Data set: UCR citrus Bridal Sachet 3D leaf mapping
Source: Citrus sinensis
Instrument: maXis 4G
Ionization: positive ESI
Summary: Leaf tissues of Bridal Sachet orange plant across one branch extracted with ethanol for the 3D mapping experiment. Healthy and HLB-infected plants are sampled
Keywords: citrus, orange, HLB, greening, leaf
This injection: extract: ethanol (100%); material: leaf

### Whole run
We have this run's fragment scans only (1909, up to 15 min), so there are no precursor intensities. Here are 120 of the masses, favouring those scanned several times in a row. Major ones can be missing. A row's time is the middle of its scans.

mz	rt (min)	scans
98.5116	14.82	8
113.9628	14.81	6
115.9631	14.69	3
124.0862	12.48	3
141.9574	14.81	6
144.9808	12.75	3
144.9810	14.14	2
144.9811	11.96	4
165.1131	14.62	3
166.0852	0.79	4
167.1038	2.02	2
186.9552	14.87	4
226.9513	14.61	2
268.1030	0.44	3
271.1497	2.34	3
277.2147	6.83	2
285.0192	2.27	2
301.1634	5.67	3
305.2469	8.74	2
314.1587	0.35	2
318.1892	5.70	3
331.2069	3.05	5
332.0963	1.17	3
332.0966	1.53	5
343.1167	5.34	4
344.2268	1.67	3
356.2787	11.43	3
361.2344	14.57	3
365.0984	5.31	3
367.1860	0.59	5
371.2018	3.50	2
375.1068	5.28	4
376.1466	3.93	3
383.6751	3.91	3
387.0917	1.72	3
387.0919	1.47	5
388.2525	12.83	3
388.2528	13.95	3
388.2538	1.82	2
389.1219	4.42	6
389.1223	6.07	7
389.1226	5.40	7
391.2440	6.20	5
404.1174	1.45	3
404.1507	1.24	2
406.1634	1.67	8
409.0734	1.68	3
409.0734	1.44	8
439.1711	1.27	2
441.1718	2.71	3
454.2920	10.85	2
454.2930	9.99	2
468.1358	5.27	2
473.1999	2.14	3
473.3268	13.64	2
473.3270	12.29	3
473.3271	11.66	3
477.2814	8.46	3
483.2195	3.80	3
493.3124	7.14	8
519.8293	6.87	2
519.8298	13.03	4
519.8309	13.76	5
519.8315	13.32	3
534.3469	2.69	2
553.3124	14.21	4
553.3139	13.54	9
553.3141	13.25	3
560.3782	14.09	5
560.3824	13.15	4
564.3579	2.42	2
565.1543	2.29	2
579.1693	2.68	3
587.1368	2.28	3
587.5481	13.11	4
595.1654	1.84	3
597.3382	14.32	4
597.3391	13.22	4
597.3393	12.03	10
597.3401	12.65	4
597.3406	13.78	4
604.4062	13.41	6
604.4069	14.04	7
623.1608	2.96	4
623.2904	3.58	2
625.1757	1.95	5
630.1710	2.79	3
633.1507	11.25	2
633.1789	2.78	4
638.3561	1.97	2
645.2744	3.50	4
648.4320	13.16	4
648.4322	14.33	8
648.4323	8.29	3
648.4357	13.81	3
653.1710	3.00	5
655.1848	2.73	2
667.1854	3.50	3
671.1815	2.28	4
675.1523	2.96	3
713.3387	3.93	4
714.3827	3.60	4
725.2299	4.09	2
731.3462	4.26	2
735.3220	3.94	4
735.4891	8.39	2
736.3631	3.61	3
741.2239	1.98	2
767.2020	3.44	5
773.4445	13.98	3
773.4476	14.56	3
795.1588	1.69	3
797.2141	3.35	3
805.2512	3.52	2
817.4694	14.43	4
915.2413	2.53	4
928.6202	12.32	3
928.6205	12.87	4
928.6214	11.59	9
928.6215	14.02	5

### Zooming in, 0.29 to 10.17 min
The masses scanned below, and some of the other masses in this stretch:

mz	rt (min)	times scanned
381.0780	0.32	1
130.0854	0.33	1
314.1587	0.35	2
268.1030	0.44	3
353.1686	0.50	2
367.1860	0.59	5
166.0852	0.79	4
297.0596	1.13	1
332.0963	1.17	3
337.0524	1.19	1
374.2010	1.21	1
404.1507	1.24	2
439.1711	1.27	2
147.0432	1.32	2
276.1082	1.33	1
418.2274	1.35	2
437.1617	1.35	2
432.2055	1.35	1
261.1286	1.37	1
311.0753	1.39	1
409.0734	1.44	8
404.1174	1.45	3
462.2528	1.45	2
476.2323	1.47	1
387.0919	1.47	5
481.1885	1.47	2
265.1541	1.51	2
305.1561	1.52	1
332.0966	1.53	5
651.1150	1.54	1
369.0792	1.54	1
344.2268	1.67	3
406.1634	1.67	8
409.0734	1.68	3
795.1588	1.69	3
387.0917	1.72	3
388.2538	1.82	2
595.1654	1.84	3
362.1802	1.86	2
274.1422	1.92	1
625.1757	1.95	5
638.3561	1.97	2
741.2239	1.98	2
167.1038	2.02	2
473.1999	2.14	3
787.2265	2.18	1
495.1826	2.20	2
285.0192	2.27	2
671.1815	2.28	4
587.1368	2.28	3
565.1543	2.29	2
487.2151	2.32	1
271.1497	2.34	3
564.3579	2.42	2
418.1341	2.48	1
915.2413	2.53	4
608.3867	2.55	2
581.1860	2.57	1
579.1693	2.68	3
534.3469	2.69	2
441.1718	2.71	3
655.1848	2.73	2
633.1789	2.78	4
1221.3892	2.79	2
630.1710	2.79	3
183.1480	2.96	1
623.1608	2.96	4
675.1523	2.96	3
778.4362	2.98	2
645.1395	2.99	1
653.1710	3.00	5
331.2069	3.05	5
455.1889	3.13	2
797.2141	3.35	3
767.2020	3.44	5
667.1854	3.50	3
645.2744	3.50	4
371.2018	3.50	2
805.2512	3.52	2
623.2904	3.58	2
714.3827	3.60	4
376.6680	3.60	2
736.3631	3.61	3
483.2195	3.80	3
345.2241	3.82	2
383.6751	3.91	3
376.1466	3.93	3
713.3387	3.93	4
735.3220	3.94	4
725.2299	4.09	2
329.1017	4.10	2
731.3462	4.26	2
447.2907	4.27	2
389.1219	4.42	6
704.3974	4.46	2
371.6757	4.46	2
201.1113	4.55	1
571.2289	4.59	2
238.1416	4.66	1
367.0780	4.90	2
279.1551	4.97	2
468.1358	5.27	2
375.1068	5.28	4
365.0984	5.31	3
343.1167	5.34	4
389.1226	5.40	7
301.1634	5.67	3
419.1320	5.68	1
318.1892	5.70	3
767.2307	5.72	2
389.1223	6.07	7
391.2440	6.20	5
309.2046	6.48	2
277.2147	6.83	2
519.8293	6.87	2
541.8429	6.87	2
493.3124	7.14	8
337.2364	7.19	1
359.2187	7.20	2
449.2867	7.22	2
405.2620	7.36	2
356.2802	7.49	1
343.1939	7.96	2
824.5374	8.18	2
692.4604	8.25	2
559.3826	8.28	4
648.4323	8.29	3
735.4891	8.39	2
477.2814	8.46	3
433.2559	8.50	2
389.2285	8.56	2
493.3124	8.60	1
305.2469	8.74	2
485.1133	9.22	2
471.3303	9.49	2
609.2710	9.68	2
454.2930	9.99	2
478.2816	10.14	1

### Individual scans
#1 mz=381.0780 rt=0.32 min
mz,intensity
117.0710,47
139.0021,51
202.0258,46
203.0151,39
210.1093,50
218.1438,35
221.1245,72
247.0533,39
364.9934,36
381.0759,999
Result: Ion formula probably C12H22KO11+. Another ion of the same compound would help confirm this.

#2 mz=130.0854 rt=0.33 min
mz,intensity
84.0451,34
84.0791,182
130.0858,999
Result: Likely formula C6H11NO2 ([M+H]+, ion C6H12NO2+). A better scan would help confirm this.
Peak assignments: 130.0858 = C6H12NO2+ (precursor) | 84.0791 = C5H10N+ (CH2O2 lost) | 84.0451 = C4H6NO+ (C2H6O lost)
Ranked candidates for C6H11NO2 [M+H]+: Pipecolic acid, O=C(O)C1CCCCN1: 23% | cycloleucine, NC1(C(=O)O)CCCC1: 7% | N-Methyl-L-proline, CN1CCCC1C(=O)O: 3% | not listed: 67%

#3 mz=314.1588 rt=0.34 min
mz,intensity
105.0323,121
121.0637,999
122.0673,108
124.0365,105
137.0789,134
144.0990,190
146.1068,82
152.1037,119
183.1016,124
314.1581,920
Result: The ion is C15H24NO6+. A better scan would help confirm this.
Peak assignments: 314.1581 = C15H24NO6+ (precursor) | 183.1016 = C10H15O3+ | 137.0789 = C5H13O4+ | 121.0637 = C8H9O+ | 105.0323 = C7H5O+

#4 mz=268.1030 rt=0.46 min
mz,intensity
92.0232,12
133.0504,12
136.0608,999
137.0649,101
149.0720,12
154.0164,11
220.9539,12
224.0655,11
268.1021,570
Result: Likely Adenosine, Nc1ncnc2c1ncn2C1OC(CO)C(O)C1O (C10H13N5O4, [M+H]+).
Peak assignments: 268.1021 = C10H14N5O4+ (precursor) | 136.0608 = C5H6N5+ protonated adenine
Ranked candidates for C10H13N5O4 [M+H]+: Adenosine, Nc1ncnc2c1ncn2C1OC(CO)C(O)C1O: 80% | not listed: 20%

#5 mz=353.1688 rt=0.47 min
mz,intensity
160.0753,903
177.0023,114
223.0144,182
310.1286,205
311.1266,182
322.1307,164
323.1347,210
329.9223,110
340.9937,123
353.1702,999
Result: [M+H]+ of C17H24N2O6; a weak lead is CNCCc1c[nH]c2ccc(OC3OC(CO)C(O)C(O)C3O)cc12 or something close to it. A better scan would help confirm this.
Peak assignments: 353.1702 = C17H25N2O6+ (precursor) | 310.1286 = C15H20NO6+ (C2H5N lost) | 160.0753 = C10H10NO+

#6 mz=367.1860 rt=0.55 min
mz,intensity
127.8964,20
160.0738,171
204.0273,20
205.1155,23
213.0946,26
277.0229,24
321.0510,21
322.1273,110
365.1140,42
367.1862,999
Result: Ion formula probably C18H27N2O6+.
Peak assignments: 367.1862 = C18H27N2O6+ (precursor) | 322.1273 = C16H20NO6+ (C2H7N lost) | 205.1155 = C8H17N2O4+ | 160.0738 = C10H10NO+
Ranked candidates for C18H26N2O6 [M+H]+: CN(C)CCc1c[nH]c2ccc(OC3OC(CO)C(O)C(O)C3O)cc12: 21% | COc1ccc2c(c1)c(CN(C)C)cn2C1OC(CO)C(O)C(O)C1O (in silico): 4% | not listed: 75%

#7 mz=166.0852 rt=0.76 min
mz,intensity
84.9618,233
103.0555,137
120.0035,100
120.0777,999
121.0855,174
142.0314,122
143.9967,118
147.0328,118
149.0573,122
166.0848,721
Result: Ion formula probably C9H12NO2+. A better scan would help confirm this.

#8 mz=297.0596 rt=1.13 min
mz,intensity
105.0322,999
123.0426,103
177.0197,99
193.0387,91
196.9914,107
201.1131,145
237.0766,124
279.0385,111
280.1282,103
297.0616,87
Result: Likely formula C13H12O8 ([M+H]+, ion C13H13O8+). A better scan would help confirm this.
Peak assignments: 297.0616 = C13H13O8+ (precursor) | 123.0426 = C7H7O2+ | 105.0322 = C7H5O+
Ranked candidates for C13H12O8 [M+H]+: 2-(2-benzoyloxy-2-oxoethyl)-2-hydroxybutanedioic acid, O=C(O)CC(O)(CC(=O)OC(=O)c1ccccc1)C(=O)O: 8% | 2-benzoyloxypropane-1,2,3-tricarboxylic acid, O=C(O)CC(CC(=O)O)(OC(=O)c1ccccc1)C(=O)O: 5% | not listed: 87%

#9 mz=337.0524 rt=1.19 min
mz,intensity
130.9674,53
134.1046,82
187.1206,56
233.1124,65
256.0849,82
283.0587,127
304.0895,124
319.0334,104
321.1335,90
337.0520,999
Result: The ion is C13H14NaO9+. Another ion of the same compound would help confirm this.

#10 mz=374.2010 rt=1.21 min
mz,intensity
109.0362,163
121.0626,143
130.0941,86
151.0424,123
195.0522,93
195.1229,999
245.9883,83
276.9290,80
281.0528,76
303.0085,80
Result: [M+NH4]+ of C14H28O10; a weak lead is OCCOCCOCCOCCOC1OC(CO)C(O)C(O)C1O or something close to it. Likely class: Organooxygen compounds. A better scan would help confirm this.
Peak assignments: 195.1229 = C8H19O5+

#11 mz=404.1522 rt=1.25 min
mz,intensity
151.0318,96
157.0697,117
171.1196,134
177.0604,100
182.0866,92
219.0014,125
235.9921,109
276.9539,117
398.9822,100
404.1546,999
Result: The ion is C15H27NNaO10+. Another ion of the same compound would help confirm this.

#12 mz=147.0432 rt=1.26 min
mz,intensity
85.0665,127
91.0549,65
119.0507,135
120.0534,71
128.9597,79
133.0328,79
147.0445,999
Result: Ion formula probably C9H7O2+.

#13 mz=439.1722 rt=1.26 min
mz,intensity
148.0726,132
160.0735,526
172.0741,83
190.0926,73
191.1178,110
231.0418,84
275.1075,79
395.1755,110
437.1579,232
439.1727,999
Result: Likely formula C20H26N2O9 ([M+H]+, ion C20H27N2O9+). A better scan would help confirm this.
Peak assignments: 439.1727 = C20H27N2O9+ (precursor) | 191.1178 = C11H15N2O+ | 172.0741 = C11H10NO+ | 160.0735 = C10H10NO+
Ranked candidates for C20H26N2O9 [M+H]+: CNCCc1c[nH]c2ccc(OC3OC(COC(=O)CC(=O)O)C(O)C(O)C3O)cc12 (in silico): 16% | not listed: 84%

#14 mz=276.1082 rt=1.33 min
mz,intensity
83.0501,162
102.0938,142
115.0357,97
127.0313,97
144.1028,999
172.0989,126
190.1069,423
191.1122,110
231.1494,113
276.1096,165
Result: Ion formula probably C11H18NO7+. A better scan would help confirm this.
Peak assignments: 276.1096 = C11H18NO7+ (precursor) | 190.1069 = C8H16NO4+ (C3H2O3 lost) | 144.1028 = C7H14NO2+ | 83.0501 = C5H7O+

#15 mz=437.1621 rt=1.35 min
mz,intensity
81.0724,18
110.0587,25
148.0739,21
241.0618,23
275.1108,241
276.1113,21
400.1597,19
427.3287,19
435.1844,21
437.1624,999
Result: Likely formula C16H30O12 ([M+Na]+, ion C16H30NaO12+). Another ion of the same compound would help confirm this.

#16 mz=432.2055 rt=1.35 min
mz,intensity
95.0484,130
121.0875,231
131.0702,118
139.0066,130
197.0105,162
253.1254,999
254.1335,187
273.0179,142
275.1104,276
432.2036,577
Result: Comes out with scan 15, and together they fit one molecule, C16H30O12, as [M+Na]+ there and [M+NH4]+ here. So this ion is probably C16H34NO12+.
Peak assignments: 432.2036 = C16H34NO12+ (precursor) | 253.1254 = C10H21O7+ | 131.0702 = C6H11O3+ | 95.0484 = C6H7O+

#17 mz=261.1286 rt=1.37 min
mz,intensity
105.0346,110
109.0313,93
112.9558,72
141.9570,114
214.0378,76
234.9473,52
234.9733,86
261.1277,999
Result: Ion formula probably C10H22NaO6+. Another ion of the same compound would help confirm this.

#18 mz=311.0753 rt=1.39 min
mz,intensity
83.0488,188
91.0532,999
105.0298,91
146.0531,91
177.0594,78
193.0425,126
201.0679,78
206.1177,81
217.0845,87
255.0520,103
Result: Ion formula probably C14H15O8+. A better scan would help confirm this.
Peak assignments: 91.0532 = C7H7+ | 83.0488 = C5H7O+

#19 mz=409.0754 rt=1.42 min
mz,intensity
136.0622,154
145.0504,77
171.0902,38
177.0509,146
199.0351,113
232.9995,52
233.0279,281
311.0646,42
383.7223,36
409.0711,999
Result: Likely O-Feruloylgalactaric acid, COc1cc(C=CC(=O)OC(C(=O)O)C(O)C(O)C(O)C(=O)O)ccc1O (C16H18O11, [M+Na]+). Likely class: Organooxygen compounds. A better scan would help confirm this.
Peak assignments: 409.0711 = C16H18NaO11+ (precursor) | 199.0351 = C10H8NaO3+ | 177.0509 = C8H10NaO3+ | 145.0504 = C6H9O4+
Ranked candidates for C16H18O11 [M+Na]+: O-Feruloylgalactaric acid, COc1cc(C=CC(=O)OC(C(=O)O)C(O)C(O)C(O)C(=O)O)ccc1O: 80% | not listed: 20%

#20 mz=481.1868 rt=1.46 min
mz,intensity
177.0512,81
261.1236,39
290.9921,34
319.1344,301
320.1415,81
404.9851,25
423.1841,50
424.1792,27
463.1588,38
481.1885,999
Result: Ion formula probably C18H34NaO13+. Another ion of the same compound would help confirm this.
Peak assignments: 481.1885 = C18H34NaO13+ (precursor) | 319.1344 = C12H24NaO8+

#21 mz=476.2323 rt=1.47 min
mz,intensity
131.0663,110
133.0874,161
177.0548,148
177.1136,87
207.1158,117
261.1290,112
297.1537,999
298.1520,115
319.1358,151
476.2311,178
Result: Ion formula probably C18H38NO13+. A better scan would help confirm this.
Peak assignments: 476.2311 = C18H38NO13+ (precursor) | 297.1537 = C12H25O8+ | 207.1158 = C16H15+ | 177.0548 = C10H9O3+

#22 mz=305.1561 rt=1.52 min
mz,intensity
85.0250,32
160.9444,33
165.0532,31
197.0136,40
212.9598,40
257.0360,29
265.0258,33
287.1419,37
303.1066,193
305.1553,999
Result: The ion is C12H26NaO7+. Another ion of the same compound would help confirm this.

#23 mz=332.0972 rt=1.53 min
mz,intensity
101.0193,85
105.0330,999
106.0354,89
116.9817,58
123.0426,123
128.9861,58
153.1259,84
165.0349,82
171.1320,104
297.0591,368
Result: [M+NH4]+ of C13H14O9; best candidate, uncertain: 2-benzoyloxy-3,4,5-trihydroxyhexanedioic acid, O=C(OC(C(=O)O)C(O)C(O)C(O)C(=O)O)c1ccccc1.
Peak assignments: 297.0591 = C13H13O8+ (H2O + NH3 lost) | 153.1259 = C10H17O+ | 123.0426 = C7H7O2+ | 116.9817 = C3HO5+ | 105.0330 = C7H5O+
Ranked candidates for C13H14O9 [M+NH4]+: 2-benzoyloxy-3,4,5-trihydroxyhexanedioic acid, O=C(OC(C(=O)O)C(O)C(O)C(O)C(=O)O)c1ccccc1: 53% | not listed: 47%

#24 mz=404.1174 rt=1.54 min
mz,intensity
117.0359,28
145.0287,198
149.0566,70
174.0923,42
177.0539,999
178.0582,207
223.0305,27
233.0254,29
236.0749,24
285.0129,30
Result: Elutes with scan 19, and the two masses fit one molecule, C16H18O11, as [M+Na]+ there and [M+NH4]+ here. Likely O-Feruloylgalactaric acid, COc1cc(C=CC(=O)OC(C(=O)O)C(O)C(O)C(O)C(=O)O)ccc1O (C16H18O11, [M+NH4]+).
Peak assignments: 177.0539 = C10H9O3+ feruloyl acylium | 174.0923 = C11H12NO+ | 145.0287 = C9H5O2+
Ranked candidates for C16H18O11 [M+NH4]+: O-Feruloylgalactaric acid, COc1cc(C=CC(=O)OC(C(=O)O)C(O)C(O)C(O)C(=O)O)ccc1O: 79% | not listed: 21%

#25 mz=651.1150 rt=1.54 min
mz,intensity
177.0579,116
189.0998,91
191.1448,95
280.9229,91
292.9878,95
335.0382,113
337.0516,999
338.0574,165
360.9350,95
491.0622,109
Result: Appears at about the same time as scan 23, and the two masses fit one molecule, C13H14O9, as [M+NH4]+ there and [2M+Na]+ here. The ion is then C26H28NaO18+.
Peak assignments: 292.9878 = C10H6NaO9+

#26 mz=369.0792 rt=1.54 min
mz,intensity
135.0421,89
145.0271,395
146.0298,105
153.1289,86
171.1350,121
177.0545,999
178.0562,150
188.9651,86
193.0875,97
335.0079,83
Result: Ion formula probably C16H17O10+. A better scan would help confirm this.
Peak assignments: 177.0545 = C10H9O3+ | 145.0271 = C9H5O2+ | 135.0421 = C8H7O2+

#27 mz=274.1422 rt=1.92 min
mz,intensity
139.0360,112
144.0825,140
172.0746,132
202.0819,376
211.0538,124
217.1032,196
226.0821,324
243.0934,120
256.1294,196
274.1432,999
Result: The ion is C16H20NO3+. A better scan would help confirm this. Much of the strong signal is not assigned to this ion.

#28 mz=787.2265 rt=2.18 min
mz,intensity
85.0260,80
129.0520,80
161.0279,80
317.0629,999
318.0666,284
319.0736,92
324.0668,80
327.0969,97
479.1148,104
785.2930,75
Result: Likely formula C34H42O21 ([M+H]+, ion C34H43O21+). Likely class: Flavonoids.
Peak assignments: 479.1148 = C22H23O12+ | 317.0629 = C16H13O7+
Ranked candidates for C34H42O21 [M+H]+: COc1cc(-c2oc3cc(O)cc(O)c3c(=O)c2OC2OC(COC3OC(C)C(O)C(O)C3O)C(O)C(O)C2OC2OC(CO)C(O)C(O)C2O)ccc1O: 13% | COc1cc(-c2oc3cc(O)cc(O)c3c(=O)c2OC2OC(COC3OC(C)C(O)C(OC4OC(CO)C(O)C(O)C4O)C3O)C(O)C(O)C2O)ccc1O: 10% | COc1cc(-c2oc3cc(O)cc(O)c3c(=O)c2OC2OC(CO)C(O)C(O)C2OC2OC(C)C(OC3OC(CO)C(O)C(O)C3O)C(O)C2O)ccc1O (in silico): 5% | Isorhamnetin 3-(4Rha-galactosylrobinobioside), COc1cc(-c2oc3cc(O)cc(O)c3c(=O)c2OC2OC(COC3OC(C)C(OC4OC(CO)C(O)C(O)C4O)C(O)C3O)C(O)C(O)C2O)ccc1O: 4% | COc1cc(-c2oc3cc(O)cc(O)c3c(=O)c2OC2OC(CO)C(O)C(O)C2OC2OC(C)C(O)C(O)C2OC2OC(CO)C(O)C(O)C2O)ccc1O: 4% | not listed: 64%

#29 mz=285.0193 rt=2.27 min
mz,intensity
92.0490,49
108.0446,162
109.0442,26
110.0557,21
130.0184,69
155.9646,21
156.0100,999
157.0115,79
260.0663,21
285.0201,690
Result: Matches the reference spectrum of Sulfachloropyridazine. Formula C10H9ClN4O2S, ion [M+H]+, structure Nc1ccc(S(=O)(=O)Nc2ccc(Cl)nn2)cc1. Could also be Sulfaclozine (Nc1ccc(S(=O)(=O)Nc2cncc(Cl)n2)cc1). Compound class: Benzenoids / Benzene and substituted derivatives.
Peak assignments: 285.0201 = C10H10ClN4O2S+ (precursor) | 156.0100 = C6H6NO2S+ | 108.0446 = C6H6NO+ | 92.0490 = C6H6N+

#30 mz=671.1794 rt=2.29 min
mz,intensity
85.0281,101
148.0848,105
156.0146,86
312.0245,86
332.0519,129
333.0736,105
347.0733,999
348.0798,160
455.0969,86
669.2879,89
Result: The ion is C29H35O18+. Likely class: Flavonoids.
Peak assignments: 347.0733 = C17H15O8+ | 333.0736 = C20H13O5+ | 85.0281 = C4H5O2+

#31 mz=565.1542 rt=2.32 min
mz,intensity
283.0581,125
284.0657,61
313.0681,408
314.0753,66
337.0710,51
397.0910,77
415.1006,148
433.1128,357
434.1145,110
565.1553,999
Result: The ion is C26H29O14+. Likely class: Flavonoids.
Peak assignments: 565.1553 = C26H29O14+ (precursor) | 433.1128 = C21H21O10+ | 415.1006 = C21H19O9+ | 397.0910 = C21H17O8+ | 337.0710 = C19H13O6+ | 313.0681 = C17H13O6+ | 283.0581 = C16H11O5+

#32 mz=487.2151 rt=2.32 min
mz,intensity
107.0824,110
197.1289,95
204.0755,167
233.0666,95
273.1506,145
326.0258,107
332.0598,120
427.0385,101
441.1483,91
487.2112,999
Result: Formula candidates: C24H31N4O7+, score 0.08. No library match.

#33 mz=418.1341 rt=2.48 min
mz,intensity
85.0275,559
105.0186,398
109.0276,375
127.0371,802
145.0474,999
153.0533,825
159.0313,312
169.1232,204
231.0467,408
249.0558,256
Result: The ion is C17H24NO11+. Likely class: Organooxygen compounds.
Peak assignments: 169.1232 = C10H17O2+ | 153.0533 = C8H9O3+ | 145.0474 = C6H9O4+ | 127.0371 = C6H7O3+ | 109.0276 = C6H5O2+ | 105.0186 = C3H5O4+ | 85.0275 = C4H5O2+

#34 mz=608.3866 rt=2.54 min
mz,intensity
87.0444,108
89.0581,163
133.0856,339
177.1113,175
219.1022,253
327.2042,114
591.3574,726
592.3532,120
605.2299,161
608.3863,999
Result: Best structure, with high confidence: HO-PEG13-OH, OCCOCCOCCOCCOCCOCCOCCOCCOCCOCCOCCOCCOCCO (C26H54O14, [M+NH4]+).
Peak assignments: 608.3863 = C26H58NO14+ (precursor) | 592.3532 = C25H54NO14+ (CH4 lost) | 591.3574 = C26H55O14+ (NH3 lost) | 219.1022 = C13H15O3+ | 177.1113 = C8H17O4+ from *CCOCCOCCOCCO | 133.0856 = C6H13O3+ from *CCOCCOCCO | 89.0581 = C4H9O2+ from *CCOCCO | 87.0444 = C4H7O2+
Ranked candidates for C26H54O14 [M+NH4]+: HO-PEG13-OH, OCCOCCOCCOCCOCCOCCOCCOCCOCCOCCOCCOCCOCCO: 100% | not listed: 0%

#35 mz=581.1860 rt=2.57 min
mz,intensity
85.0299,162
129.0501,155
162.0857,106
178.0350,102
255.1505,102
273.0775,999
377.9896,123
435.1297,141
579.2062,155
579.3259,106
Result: The ion is C27H33O14+.

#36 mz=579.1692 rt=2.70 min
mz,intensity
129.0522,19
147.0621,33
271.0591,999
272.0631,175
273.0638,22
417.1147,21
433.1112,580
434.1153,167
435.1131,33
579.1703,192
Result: The ion is C27H31O14+.
Peak assignments: 579.1703 = C27H31O14+ (precursor) | 433.1112 = C21H21O10+ | 271.0591 = C15H11O5+

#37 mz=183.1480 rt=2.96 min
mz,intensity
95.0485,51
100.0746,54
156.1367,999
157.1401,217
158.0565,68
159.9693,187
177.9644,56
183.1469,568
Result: Likely formula C10H18N2O ([M+H]+, ion C10H19N2O+).
Peak assignments: 183.1469 = C10H19N2O+ (precursor) | 156.1367 = C9H18NO+ (HCN lost) | 100.0746 = C5H10NO+ (C5H9N lost) | 95.0485 = C6H7O+ (C4H12N2 lost)

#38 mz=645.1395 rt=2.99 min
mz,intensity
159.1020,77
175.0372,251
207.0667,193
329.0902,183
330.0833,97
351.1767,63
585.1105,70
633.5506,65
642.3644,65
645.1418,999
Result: The ion is C28H30NaO16+. A better scan would help confirm this.

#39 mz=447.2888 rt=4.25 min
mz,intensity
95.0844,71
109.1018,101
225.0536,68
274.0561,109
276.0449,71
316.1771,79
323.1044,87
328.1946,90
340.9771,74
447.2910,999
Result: Ion formula probably C21H44NaO8+. Another ion of the same compound would help confirm this.

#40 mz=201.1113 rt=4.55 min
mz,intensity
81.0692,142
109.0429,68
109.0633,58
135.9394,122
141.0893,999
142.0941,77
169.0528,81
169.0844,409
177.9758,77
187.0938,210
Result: Likely formula C10H16O4 ([M+H]+, ion C10H17O4+).
Peak assignments: 169.0844 = C9H13O3+ (CH4O lost) | 141.0893 = C8H13O2+ (C2H4O2 lost) | 109.0633 = C7H9O+ (C3H8O3 lost) | 81.0692 = C6H9+
Ranked candidates for C10H16O4 [M+H]+: dimethyl cyclohexanedicarboxylate, COC(=O)C1CCC(C(=O)OC)CC1: 21% | dimethyl cyclohexane-1,1-dicarboxylate, COC(=O)C1(C(=O)OC)CCCCC1: 8% | dimethyl (1R,2R)-cyclohexane-1,2-dicarboxylate, COC(=O)C1CCCCC1C(=O)OC: 4% | dimethyl 3-methylcyclopentane-1,1-dicarboxylate, COC(=O)C1(C(=O)OC)CCC(C)C1: 4% | not listed: 63%

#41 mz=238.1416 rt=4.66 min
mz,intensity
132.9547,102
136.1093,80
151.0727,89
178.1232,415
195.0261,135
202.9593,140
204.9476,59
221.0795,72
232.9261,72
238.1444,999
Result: The ion is C13H20NO3+. A better scan would help confirm this.

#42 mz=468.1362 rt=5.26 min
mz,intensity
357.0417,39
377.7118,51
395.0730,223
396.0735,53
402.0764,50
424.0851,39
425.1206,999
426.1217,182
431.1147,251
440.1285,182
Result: Formula: undetermined. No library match.

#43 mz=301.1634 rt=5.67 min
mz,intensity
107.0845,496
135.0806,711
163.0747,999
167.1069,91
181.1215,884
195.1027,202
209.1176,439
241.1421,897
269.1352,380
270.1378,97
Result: Likely formula C15H24O6 ([M+H]+, ion C15H25O6+).
Peak assignments: 269.1352 = C14H21O5+ (CH4O lost) | 241.1421 = C13H21O4+ (C2H4O2 lost) | 209.1176 = C12H17O3+ (C3H8O3 lost) | 195.1027 = C11H15O3+ | 181.1215 = C11H17O2+ | 167.1069 = C10H15O2+ | 163.0747 = C10H11O2+ | 135.0806 = C9H11O+ | 107.0845 = C8H11+

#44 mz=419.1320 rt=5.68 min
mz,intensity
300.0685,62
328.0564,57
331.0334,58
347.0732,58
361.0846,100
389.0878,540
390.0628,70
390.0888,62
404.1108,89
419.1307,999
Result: Likely formula C21H22O9 ([M+H]+, ion C21H23O9+). Likely class: Flavonoids.
Peak assignments: 419.1307 = C21H23O9+ (precursor) | 389.0878 = C19H17O9+ (C2H6 lost) | 347.0732 = C17H15O8+ (C4H8O lost)

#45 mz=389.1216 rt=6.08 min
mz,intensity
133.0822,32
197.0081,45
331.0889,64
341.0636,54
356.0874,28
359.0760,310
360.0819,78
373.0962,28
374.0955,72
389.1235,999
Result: Likely formula C20H20O8 ([M+H]+, ion C20H21O8+). Likely class: Flavonoids.
Peak assignments: 389.1235 = C20H21O8+ (precursor) | 359.0760 = C18H15O8+ (C2H6 lost) | 341.0636 = C18H13O7+ | 197.0081 = C8H5O6+
Ranked candidates for C20H20O8 [M+H]+: 5-Demethylnobiletin, COc1ccc(-c2cc(=O)c3c(O)c(OC)c(OC)c(OC)c3o2)cc1OC: 10% | UNII-8YB4C23QVN, COc1ccc(-c2cc(=O)c3c(OC)c(OC)c(O)c(OC)c3o2)cc1OC: 7% | 4'-hydroxy-3',5,6,7,8-pentamethoxyflavone, COc1cc(-c2cc(=O)c3c(OC)c(OC)c(OC)c(OC)c3o2)ccc1O: 3% | not listed: 80%

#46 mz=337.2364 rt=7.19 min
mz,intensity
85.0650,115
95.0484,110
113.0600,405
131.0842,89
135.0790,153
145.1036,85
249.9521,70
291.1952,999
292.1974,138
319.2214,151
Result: The ion is C20H33O4+.
Peak assignments: 291.1952 = C18H27O3+ (C2H6O lost) | 135.0790 = C9H11O+ | 131.0842 = C10H11+ | 113.0600 = C6H9O2+ | 95.0484 = C6H7O+ | 85.0650 = C5H9O+

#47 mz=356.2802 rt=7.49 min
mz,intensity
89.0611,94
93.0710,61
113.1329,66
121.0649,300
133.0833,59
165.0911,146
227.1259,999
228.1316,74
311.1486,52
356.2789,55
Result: Likely formula C20H34O4 ([M+NH4]+, ion C20H38NO4+). Likely class: Benzene and substituted derivatives.
Peak assignments: 356.2789 = C20H38NO4+ (precursor) | 227.1259 = C12H19O4+ | 165.0911 = C10H13O2+ | 121.0649 = C8H9O+ | 113.1329 = C8H17+ | 93.0710 = C7H9+
Ranked candidates for C20H34O4 [M+NH4]+: CC(C)(C)CC(C)(C)c1ccc(OCCOCCOCCO)cc1: 55% | not listed: 45%

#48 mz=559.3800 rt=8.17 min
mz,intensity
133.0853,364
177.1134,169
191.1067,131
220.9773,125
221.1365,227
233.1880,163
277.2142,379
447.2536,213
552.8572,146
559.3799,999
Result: Ion formula probably C30H55O9+. A better scan would help confirm this.

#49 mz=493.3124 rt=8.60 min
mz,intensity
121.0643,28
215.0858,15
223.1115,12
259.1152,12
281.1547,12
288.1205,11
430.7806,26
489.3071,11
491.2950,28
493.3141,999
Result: The ion is C26H46NaO7+. Another ion of the same compound would help confirm this.

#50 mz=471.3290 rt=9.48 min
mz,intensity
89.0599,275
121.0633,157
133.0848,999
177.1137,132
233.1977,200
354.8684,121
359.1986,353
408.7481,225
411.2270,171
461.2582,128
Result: The ion is C26H47O7+. Another ion of the same compound would help confirm this.
Peak assignments: 121.0633 = C8H9O+

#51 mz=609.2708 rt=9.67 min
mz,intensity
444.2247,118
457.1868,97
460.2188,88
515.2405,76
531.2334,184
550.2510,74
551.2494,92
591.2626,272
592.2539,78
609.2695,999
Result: Ion formula probably C35H37N4O6+. Likely class: Tetrapyrroles and derivatives.
Peak assignments: 609.2695 = C35H37N4O6+ (precursor) | 591.2626 = C35H35N4O5+ (H2O lost) | 551.2494 = C34H35N2O5+ (CH2N2O lost) | 460.2188 = C27H30N3O4+ | 444.2247 = C27H30N3O3+

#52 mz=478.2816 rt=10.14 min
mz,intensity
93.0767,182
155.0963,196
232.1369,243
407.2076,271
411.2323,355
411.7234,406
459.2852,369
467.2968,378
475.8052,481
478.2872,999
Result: Formula: undetermined. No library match.

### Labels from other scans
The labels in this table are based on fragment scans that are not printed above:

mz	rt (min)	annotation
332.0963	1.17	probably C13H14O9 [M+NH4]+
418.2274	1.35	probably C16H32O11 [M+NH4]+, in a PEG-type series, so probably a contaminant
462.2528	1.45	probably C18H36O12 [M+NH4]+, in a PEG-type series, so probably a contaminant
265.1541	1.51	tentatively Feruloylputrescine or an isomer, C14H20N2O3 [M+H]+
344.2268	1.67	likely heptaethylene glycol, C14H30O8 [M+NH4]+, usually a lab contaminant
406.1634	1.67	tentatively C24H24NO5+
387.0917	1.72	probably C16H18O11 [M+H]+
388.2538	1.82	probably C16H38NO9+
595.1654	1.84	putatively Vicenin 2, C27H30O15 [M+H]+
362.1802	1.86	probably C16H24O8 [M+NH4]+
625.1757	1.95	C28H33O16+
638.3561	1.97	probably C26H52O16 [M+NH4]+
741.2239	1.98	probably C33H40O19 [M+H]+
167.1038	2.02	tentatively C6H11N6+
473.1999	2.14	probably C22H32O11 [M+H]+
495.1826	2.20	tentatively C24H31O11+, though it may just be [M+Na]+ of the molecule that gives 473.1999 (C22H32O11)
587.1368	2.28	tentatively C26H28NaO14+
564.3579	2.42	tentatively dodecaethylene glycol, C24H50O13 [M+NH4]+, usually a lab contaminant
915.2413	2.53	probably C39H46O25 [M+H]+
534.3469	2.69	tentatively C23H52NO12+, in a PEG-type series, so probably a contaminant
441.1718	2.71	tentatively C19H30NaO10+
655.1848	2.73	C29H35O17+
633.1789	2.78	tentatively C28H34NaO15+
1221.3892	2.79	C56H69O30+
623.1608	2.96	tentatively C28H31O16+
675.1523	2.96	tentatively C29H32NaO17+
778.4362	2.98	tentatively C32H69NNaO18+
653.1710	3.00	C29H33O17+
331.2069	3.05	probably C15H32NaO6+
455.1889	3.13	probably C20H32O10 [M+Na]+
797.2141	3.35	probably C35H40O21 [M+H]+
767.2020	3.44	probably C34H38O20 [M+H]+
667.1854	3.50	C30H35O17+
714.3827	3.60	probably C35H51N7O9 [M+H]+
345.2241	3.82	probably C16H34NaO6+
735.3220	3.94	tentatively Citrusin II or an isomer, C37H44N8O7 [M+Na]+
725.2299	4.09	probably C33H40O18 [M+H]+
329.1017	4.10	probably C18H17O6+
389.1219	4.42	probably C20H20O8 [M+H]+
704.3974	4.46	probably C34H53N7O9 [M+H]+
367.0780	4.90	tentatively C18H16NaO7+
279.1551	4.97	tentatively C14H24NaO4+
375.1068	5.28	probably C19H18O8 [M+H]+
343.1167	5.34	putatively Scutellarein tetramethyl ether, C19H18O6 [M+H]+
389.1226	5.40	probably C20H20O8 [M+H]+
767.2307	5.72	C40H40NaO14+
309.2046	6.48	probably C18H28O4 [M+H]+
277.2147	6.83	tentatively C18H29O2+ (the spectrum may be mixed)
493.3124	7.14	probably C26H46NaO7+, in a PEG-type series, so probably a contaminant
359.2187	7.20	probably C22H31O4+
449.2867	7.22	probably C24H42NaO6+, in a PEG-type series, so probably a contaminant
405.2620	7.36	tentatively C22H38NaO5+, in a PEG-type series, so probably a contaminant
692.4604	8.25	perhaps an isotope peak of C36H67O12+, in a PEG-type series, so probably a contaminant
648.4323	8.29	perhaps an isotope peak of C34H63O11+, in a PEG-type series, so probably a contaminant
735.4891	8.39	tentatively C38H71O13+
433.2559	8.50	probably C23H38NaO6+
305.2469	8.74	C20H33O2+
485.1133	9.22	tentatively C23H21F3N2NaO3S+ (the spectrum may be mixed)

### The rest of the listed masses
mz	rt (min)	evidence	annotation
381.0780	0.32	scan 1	tentatively C12H22KO11+
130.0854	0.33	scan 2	probably C6H11NO2 [M+H]+
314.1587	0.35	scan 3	probably C15H24NO6+
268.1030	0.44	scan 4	likely Adenosine, C10H13N5O4 [M+H]+
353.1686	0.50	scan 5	tentatively CNCCc1c[nH]c2ccc(OC3OC(CO)C(O)C(O)C3O)cc12 or an isomer, C17H24N2O6 [M+H]+
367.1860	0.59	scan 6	tentatively C18H27N2O6+
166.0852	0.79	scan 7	tentatively C9H12NO2+
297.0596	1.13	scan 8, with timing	probably [M+H-H2O]+ of the molecule that gives 332.0963 (C13H14O9)
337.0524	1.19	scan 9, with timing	probably [M+Na]+ of the molecule that gives 332.0963 (C13H14O9)
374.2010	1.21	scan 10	tentatively OCCOCCOCCOCCOC1OC(CO)C(O)C(O)C1O or an isomer, C14H28O10 [M+NH4]+, usually a lab contaminant
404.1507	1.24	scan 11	probably C15H27NNaO10+
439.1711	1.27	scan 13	probably C20H26N2O9 [M+H]+
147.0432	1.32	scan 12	tentatively C9H7O2+
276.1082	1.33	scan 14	tentatively C11H18NO7+
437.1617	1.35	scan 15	probably C16H30O12 [M+Na]+
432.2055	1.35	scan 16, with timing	probably [M+NH4]+ of the molecule that gives 437.1617 (C16H30O12)
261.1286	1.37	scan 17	tentatively C10H22NaO6+
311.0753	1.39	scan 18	tentatively C14H15O8+
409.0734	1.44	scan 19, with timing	probably [M+Na]+ of the molecule that gives 404.1174 (likely O-Feruloylgalactaric acid)
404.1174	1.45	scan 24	likely O-Feruloylgalactaric acid, C16H18O11 [M+NH4]+
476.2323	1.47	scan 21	tentatively C18H38NO13+
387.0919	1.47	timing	probably [M+H]+ of the molecule that gives 404.1174 (likely O-Feruloylgalactaric acid)
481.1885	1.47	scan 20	tentatively C18H34NaO13+
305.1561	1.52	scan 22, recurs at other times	probably C12H26NaO7+ (perhaps background, or a peak's tail)
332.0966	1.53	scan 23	tentatively 2-benzoyloxy-3,4,5-trihydroxyhexanedioic acid, C13H14O9 [M+NH4]+
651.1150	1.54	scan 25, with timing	probably [2M+Na]+ of the molecule that gives 332.0966 (C13H14O9)
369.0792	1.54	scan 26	tentatively C16H17O10+
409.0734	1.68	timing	probably [M+Na]+ of the molecule that gives 387.0917 (C16H18O11)
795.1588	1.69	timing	probably [2M+Na]+ of the molecule that gives 387.0917 (C16H18O11)
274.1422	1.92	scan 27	probably C16H20NO3+ (the spectrum may be mixed)
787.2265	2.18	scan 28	probably C34H42O21 [M+H]+
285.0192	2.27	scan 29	putatively Sulfachloropyridazine or an isomer, C10H9ClN4O2S [M+H]+, often an added standard
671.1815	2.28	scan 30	C29H35O18+
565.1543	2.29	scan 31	C26H29O14+
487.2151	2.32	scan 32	unknown
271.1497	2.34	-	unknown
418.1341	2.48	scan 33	C17H24NO11+
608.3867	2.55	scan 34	HO-PEG13-OH, C26H54O14 [M+NH4]+, usually a lab contaminant
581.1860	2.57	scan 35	probably C27H33O14+
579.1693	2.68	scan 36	C27H31O14+
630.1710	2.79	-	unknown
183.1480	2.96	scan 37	probably C10H18N2O [M+H]+
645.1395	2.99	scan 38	probably C28H30NaO16+
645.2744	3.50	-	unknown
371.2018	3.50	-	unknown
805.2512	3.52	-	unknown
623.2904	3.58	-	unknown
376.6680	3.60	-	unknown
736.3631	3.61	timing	probably [M+Na]+ of the molecule that gives 714.3827 (C35H51N7O9)
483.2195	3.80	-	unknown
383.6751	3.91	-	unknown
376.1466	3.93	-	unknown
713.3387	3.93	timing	probably [M+H]+ of the molecule that gives 735.3220 (tentatively Citrusin II or an isomer)
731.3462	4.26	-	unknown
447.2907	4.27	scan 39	tentatively C21H44NaO8+
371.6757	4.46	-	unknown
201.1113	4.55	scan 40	probably C10H16O4 [M+H]+
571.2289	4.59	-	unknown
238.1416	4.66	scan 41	probably C13H20NO3+
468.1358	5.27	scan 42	unknown
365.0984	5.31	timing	probably [M+Na]+ of the molecule that gives 343.1167 (putatively Scutellarein tetramethyl ether)
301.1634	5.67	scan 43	probably C15H24O6 [M+H]+
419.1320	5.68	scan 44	probably C21H22O9 [M+H]+
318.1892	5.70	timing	probably [M+NH4]+ of the molecule that gives 301.1634 (C15H24O6)
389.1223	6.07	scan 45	probably C20H20O8 [M+H]+
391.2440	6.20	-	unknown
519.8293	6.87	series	probably an ethoxylated polymer, in a series with steps of C2H4O
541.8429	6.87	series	probably an ethoxylated polymer, in a series with steps of C2H4O
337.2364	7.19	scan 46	C20H33O4+
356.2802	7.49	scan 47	probably C20H34O4 [M+NH4]+
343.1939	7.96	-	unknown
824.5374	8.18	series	probably an ethoxylated polymer, in a series with steps of C2H4O
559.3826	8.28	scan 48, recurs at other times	tentatively C30H55O9+ (perhaps background, or a peak's tail)
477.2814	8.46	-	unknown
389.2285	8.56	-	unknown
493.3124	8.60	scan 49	probably C26H46NaO7+
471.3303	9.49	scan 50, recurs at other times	probably C26H47O7+ (perhaps background, or a peak's tail)
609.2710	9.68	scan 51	tentatively C35H37N4O6+
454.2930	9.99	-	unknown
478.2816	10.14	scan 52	unknown

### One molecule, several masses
- At 1.17 min, 3 masses probably come from one molecule, C13H14O9: 332.0963 [M+NH4]+, 337.0524 [M+Na]+ and 297.0596 [M+H-H2O]+.
- At 1.35 min, 2 masses probably come from one molecule, C16H30O12: 437.1617 [M+Na]+ and 432.2055 [M+NH4]+.
- At 1.45 min, 3 masses probably come from one molecule, likely O-Feruloylgalactaric acid (C16H18O11): 404.1174 [M+NH4]+, 387.0919 [M+H]+ and 409.0734 [M+Na]+.
- At 1.53 min, 2 masses probably come from one molecule, tentatively 2-benzoyloxy-3,4,5-trihydroxyhexanedioic acid (C13H14O9): 332.0966 [M+NH4]+ and 651.1150 [2M+Na]+.
- At 1.72 min, 3 masses probably come from one molecule, C16H18O11: 387.0917 [M+H]+, 409.0734 [M+Na]+ and 795.1588 [2M+Na]+.
- At 3.60 min, 2 masses probably come from one molecule, C35H51N7O9: 714.3827 [M+H]+ and 736.3631 [M+Na]+.
- At 3.94 min, 2 masses probably come from one molecule, tentatively Citrusin II or an isomer (C37H44N8O7): 735.3220 [M+Na]+ and 713.3387 [M+H]+.
- At 5.34 min, 2 masses probably come from one molecule, putatively Scutellarein tetramethyl ether (C19H18O6): 343.1167 [M+H]+ and 365.0984 [M+Na]+.
- At 5.67 min, 2 masses probably come from one molecule, C15H24O6: 301.1634 [M+H]+ and 318.1892 [M+NH4]+.